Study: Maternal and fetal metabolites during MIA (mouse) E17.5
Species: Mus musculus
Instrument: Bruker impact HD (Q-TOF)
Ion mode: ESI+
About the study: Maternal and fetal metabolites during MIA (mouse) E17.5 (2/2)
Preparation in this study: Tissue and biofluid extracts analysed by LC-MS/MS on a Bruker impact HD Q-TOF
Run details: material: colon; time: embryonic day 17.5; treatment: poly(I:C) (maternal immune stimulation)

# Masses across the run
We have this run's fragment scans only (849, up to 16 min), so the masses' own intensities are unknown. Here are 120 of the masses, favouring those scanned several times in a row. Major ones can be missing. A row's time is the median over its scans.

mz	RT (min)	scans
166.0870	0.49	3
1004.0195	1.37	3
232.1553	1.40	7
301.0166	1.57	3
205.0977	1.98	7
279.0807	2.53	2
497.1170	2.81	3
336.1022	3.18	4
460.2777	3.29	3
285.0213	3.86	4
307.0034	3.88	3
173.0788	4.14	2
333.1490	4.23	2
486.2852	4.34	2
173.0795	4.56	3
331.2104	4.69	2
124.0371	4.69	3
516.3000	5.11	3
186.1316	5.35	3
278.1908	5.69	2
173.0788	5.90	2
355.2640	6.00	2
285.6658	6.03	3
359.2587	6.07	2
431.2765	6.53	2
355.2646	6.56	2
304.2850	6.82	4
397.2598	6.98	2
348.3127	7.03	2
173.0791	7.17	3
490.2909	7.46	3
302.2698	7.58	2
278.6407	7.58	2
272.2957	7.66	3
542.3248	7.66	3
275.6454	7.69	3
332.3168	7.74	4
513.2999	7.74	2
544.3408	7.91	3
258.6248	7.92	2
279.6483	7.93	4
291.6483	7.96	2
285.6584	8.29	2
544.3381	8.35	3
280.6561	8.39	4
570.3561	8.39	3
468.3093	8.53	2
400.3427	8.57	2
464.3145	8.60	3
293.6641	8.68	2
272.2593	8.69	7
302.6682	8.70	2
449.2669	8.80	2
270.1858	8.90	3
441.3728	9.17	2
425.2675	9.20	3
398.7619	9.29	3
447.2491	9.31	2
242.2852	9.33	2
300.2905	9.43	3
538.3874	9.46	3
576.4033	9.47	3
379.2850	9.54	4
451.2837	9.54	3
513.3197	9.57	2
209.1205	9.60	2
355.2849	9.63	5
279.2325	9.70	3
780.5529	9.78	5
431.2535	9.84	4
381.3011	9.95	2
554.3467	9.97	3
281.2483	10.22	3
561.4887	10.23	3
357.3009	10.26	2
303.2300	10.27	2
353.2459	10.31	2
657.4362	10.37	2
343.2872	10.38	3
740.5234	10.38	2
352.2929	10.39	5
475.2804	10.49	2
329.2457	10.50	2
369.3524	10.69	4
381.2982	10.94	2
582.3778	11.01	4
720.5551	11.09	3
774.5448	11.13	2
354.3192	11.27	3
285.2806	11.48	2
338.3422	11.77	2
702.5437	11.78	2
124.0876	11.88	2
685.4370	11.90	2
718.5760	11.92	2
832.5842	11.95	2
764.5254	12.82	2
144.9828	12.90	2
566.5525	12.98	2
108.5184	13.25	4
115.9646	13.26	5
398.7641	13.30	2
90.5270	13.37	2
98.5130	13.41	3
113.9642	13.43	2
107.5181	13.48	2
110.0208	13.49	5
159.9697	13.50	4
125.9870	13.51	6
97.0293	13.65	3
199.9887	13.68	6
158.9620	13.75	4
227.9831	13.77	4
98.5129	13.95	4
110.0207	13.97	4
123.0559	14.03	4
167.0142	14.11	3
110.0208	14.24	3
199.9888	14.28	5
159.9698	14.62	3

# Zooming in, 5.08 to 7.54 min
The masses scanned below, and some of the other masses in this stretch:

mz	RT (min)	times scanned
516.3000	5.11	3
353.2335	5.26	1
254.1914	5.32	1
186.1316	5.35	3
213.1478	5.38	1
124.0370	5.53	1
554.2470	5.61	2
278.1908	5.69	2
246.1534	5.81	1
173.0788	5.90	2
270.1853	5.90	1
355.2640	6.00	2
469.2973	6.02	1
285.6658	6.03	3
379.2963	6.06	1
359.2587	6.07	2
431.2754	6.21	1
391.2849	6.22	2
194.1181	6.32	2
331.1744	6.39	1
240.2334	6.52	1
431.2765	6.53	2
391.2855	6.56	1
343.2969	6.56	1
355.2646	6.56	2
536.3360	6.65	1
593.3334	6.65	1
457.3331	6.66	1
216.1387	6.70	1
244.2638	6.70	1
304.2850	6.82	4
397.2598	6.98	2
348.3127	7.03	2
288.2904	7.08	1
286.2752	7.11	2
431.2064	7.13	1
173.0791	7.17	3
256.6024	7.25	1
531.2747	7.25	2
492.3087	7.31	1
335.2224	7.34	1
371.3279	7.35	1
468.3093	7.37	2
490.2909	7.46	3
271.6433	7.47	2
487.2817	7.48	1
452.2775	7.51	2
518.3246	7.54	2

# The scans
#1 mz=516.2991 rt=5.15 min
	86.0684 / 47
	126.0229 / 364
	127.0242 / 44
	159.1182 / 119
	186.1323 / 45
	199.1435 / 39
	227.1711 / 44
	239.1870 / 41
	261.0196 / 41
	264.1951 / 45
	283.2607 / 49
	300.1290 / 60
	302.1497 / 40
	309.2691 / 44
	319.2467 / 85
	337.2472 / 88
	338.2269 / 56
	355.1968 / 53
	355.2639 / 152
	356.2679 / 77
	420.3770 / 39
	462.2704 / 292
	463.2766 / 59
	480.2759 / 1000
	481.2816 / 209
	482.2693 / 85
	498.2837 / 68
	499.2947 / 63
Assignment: The ion is C26H46NO7S+. This scan alone may not settle the call.

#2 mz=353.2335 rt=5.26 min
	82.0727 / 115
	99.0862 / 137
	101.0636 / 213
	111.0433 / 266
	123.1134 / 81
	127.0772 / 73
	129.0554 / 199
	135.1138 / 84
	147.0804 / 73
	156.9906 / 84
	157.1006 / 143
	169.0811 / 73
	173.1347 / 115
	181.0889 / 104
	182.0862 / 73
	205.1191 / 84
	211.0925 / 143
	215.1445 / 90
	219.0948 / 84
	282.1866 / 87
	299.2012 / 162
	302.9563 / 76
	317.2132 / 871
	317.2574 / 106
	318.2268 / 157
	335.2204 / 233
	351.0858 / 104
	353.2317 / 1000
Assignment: Best ion formula, uncertain: C20H33O5+.

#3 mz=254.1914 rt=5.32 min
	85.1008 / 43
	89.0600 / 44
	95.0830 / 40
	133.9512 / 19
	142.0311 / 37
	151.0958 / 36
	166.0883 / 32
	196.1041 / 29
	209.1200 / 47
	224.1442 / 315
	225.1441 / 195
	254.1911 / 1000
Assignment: Best ion formula, uncertain: C18H24N+. This scan alone may not settle the call.

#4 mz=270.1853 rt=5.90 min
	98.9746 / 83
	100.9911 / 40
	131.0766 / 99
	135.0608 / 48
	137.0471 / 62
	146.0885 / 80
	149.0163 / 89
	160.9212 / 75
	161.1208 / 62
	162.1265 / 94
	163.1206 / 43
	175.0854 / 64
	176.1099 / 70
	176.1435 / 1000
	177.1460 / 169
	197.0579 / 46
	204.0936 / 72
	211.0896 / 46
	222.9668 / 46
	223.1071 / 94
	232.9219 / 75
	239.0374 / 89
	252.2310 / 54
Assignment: Best ion formula, uncertain: C18H24NO+. Estimated probability 0.66.
Peak assignments: 176.1435 C12H18N+ (C6H6O lost)

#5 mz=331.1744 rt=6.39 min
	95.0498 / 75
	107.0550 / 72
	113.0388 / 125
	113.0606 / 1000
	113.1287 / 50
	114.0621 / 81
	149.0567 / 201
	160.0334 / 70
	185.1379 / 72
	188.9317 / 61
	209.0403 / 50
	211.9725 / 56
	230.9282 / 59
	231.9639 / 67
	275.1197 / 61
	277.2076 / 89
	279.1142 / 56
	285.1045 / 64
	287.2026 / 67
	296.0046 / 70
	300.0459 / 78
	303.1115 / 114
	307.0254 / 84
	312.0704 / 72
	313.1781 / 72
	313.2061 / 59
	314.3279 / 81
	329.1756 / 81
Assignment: Low-mass fragments fit 113.0606 C6H9O2+, 113.0388 C9H5+, 95.0498 C6H7O+.

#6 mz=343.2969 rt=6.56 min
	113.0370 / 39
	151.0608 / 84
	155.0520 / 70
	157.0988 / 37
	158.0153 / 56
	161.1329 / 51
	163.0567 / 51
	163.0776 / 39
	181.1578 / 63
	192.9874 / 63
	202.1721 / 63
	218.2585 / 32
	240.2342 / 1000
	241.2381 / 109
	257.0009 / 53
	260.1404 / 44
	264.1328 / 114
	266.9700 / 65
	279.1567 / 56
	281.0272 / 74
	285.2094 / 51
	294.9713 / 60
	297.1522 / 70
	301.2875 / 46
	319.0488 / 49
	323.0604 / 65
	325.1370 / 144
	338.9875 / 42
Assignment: Best ion formula, uncertain: C19H39N2O3+. This scan alone may not settle the call.

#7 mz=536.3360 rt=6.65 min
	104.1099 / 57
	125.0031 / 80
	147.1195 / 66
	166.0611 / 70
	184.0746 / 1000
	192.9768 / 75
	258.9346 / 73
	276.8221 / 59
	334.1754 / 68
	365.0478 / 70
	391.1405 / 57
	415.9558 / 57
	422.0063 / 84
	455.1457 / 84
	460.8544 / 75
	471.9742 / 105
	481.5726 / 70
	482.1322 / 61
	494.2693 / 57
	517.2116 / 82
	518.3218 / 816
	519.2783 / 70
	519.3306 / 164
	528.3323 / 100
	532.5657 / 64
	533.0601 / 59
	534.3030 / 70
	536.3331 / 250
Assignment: Probably PC 18:1, C26H50NO8P, as [M+H]+.

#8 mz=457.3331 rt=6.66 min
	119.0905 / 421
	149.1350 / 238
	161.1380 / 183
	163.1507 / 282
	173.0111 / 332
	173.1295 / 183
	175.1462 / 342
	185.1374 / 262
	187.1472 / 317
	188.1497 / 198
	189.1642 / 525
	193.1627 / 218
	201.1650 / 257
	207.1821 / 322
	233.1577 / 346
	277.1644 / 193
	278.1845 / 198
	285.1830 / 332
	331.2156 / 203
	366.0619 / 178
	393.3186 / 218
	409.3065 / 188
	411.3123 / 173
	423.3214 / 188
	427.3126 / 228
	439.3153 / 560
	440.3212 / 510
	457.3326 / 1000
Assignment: Best ion formula, uncertain: C29H45O4+. This scan alone may not settle the call. Some main peaks are unassigned, so the spectrum may be mixed.

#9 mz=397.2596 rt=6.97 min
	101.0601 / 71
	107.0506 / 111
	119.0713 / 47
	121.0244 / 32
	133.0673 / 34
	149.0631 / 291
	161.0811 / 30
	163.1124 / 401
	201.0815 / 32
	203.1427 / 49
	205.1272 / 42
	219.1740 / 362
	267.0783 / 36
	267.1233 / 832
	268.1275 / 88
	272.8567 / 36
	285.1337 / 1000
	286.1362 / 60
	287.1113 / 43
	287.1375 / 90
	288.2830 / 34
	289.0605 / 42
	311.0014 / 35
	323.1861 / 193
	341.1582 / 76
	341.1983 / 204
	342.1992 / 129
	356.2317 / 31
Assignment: [M+H]+ of C22H36O6; a weak lead is CC(C)(C)c1cc(CCC(=O)OCC(CO)(CO)CO)cc(C(C)(C)C)c1O or something close to it. Estimated probability 0.53.
Candidates for C22H36O6 [M+H]+, with the chance of each: CC(C)(C)c1cc(CCC(=O)OCC(CO)(CO)CO)cc(C(C)(C)C)c1O 44% | something else 56%
Peak assignments: 101.0601 C5H9O2+ | 119.0713 C5H11O3+ | 163.1124 C11H15O+ | 203.1427 C14H19O+ | 267.1233 C14H19O5+ | 285.1337 C14H21O6+ | 323.1861 C18H27O5+ (C4H10O lost)

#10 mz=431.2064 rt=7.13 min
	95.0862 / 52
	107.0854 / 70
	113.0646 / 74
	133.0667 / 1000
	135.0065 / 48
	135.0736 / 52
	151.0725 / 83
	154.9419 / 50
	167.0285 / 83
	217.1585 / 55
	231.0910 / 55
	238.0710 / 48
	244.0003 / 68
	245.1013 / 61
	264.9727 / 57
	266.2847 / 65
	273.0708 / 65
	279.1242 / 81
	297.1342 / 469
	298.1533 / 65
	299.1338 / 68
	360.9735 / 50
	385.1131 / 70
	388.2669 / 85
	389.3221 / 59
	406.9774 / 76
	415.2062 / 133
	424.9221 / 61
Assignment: Best ion formula, uncertain: C24H31O7+. This scan alone may not settle the call. Some main peaks are unassigned, so the spectrum may be mixed.

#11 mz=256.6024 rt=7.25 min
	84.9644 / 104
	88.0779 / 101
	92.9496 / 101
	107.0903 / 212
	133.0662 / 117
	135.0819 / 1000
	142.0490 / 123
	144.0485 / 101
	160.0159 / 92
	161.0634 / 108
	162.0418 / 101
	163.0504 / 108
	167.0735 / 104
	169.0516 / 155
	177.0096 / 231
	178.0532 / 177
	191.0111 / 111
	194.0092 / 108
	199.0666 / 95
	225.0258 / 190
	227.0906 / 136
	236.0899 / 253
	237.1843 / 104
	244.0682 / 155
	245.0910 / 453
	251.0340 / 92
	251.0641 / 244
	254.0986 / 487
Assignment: Unassigned.

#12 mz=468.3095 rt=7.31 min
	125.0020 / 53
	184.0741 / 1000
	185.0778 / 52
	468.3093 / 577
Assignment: The ion is C22H47NO7P+. Estimated probability 1.00.
Peak assignments: 184.0741 C5H15NO4P+ | 468.3093 precursor

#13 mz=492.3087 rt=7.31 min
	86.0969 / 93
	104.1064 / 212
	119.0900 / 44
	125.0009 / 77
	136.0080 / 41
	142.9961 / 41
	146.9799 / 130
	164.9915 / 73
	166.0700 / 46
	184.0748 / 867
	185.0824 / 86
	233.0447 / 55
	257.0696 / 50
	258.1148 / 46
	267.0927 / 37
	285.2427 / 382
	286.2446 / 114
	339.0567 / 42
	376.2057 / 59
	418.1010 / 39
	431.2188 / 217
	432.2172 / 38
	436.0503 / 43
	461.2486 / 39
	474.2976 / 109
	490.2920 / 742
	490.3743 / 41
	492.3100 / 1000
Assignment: Probably LPC 16:2, C24H46NO7P, as [M+H]+. Estimated probability 0.78.
Peak assignments: 86.0969 C5H12N+ | 104.1064 C5H14NO+ | 125.0009 C2H6O4P+ | 184.0748 C5H15NO4P+ | 285.2427 C17H33O3+ | 376.2057 C21H31NO3P+ | 474.2976 C24H45NO6P+ (H2O lost) | 492.3100 precursor

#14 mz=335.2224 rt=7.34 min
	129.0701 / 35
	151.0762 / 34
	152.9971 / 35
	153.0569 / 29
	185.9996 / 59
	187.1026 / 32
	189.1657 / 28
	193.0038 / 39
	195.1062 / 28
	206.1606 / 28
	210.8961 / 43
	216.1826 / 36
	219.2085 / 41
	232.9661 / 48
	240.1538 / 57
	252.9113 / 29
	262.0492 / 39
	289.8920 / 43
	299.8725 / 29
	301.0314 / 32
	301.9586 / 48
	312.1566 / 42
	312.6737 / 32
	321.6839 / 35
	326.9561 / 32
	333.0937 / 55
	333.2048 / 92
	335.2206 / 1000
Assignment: Losses from the precursor: C6H10O4 to 189.1657. Low-mass fragments fit 151.0762 C9H11O2+, 129.0701 C10H9+.

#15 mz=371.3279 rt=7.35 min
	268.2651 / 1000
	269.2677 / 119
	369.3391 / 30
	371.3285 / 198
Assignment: Best ion formula, uncertain: C21H43N2O3+. This scan alone may not settle the call. Estimated probability 0.87.
Peak assignments: 268.2651 C17H34NO+ | 371.3285 precursor

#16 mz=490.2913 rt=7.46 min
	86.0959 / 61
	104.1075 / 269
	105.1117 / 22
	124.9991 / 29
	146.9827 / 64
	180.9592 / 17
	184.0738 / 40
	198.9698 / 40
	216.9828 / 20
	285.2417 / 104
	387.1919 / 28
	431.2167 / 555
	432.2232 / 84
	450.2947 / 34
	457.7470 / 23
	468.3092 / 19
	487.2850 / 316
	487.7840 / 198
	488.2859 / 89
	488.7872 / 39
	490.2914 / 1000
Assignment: Lipid LPC 14:0 (C22H46NO7P, [M+Na]+); chains and positions are not fixed. Estimated probability 0.98.
Peak assignments: 86.0959 C5H12N+ | 104.1075 C5H14NO+ | 146.9827 C2H5NaO4P+ | 387.1919 C17H33NaO6P+ | 431.2167 C19H37NaO7P+ (C3H9N lost) | 490.2914 precursor

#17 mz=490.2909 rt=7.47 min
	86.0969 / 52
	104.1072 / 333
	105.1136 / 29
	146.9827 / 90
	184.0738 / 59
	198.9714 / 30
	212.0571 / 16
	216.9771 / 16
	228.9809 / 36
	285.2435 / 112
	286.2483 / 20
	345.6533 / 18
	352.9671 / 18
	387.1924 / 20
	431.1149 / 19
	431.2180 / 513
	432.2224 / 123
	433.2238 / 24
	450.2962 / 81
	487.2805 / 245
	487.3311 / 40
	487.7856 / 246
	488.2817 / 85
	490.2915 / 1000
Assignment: Lipid LPC 14:0 (C22H46NO7P, [M+Na]+); chains and positions are not fixed. Estimated probability 0.97.
Peak assignments: 86.0969 C5H12N+ | 104.1072 C5H14NO+ | 146.9827 C2H5NaO4P+ | 285.2435 C17H33O3+ | 431.2180 C19H37NaO7P+ (C3H9N lost) | 490.2915 precursor

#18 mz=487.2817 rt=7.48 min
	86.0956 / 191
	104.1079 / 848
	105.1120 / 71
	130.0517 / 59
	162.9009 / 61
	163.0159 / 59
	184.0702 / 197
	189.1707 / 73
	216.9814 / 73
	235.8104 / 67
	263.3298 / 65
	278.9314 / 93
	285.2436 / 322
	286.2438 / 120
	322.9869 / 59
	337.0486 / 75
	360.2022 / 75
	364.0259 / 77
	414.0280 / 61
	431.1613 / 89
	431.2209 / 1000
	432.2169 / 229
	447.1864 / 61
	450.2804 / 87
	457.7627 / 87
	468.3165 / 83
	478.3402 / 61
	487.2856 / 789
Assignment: Losses from the precursor: C4H8 to 431.2209. Low-mass fragments fit 104.1079 C5H14NO+. Commonly read as 104.1079 (choline), though other structures fit.

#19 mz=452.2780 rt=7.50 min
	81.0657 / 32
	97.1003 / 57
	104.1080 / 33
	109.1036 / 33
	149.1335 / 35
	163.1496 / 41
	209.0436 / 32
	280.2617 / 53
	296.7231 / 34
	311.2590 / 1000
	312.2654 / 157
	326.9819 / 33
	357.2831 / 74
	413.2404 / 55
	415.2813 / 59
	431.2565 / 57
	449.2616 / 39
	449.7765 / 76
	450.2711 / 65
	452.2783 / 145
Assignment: Level 3: LPE 16:1 | C21H42NO7P | [M+H]+.
Peak assignments: 163.1496 C12H19+ | 311.2590 C19H35O3+

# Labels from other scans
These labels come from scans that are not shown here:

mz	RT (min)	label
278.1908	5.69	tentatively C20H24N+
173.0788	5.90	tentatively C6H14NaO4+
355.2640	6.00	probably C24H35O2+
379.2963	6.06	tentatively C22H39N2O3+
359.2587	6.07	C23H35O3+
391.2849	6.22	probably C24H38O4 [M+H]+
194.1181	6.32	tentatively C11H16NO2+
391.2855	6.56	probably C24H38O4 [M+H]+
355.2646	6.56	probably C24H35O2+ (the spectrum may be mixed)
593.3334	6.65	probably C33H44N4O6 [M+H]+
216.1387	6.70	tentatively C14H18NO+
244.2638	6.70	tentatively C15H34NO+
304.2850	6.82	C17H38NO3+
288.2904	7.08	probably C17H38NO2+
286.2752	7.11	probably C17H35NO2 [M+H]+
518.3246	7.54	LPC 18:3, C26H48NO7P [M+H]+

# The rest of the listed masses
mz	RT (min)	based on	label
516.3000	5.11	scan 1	probably C26H46NO7S+
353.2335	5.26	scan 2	tentatively C20H33O5+
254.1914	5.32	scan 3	tentatively C18H24N+
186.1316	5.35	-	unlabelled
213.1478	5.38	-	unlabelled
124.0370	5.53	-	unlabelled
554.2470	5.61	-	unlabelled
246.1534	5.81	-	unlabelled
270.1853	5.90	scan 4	tentatively C18H24NO+
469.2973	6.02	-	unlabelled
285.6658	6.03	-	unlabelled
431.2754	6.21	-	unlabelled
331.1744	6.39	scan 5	unlabelled
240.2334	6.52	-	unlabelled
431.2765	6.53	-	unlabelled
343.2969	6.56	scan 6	tentatively C19H39N2O3+
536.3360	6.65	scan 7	likely PC 18:1, C26H50NO8P [M+H]+
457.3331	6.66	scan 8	tentatively C29H45O4+ (the spectrum may be mixed)
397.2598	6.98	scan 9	tentatively CC(C)(C)c1cc(CCC(=O)OCC(CO)(CO)CO)cc(C(C)(C)C)c1O or an isomer, C22H36O6 [M+H]+, usually a lab contaminant
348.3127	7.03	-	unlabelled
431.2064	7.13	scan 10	tentatively C24H31O7+ (the spectrum may be mixed)
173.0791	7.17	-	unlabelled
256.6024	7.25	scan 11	unlabelled
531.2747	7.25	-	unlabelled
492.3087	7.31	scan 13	likely LPC 16:2, C24H46NO7P [M+H]+
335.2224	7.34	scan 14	unlabelled
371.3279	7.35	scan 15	tentatively C21H43N2O3+
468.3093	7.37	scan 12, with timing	probably [M+H]+ of the molecule that gives 490.2909 (LPC 14:0)
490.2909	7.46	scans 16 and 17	LPC 14:0, C22H46NO7P [M+Na]+
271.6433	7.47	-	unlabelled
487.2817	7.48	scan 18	unlabelled
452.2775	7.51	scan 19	LPE 16:1, C21H42NO7P [M+H]+

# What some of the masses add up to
- At 7.46 min, 2 masses probably come from one molecule, LPC 14:0 (C22H46NO7P): 490.2909 [M+Na]+ and 468.3093 [M+H]+.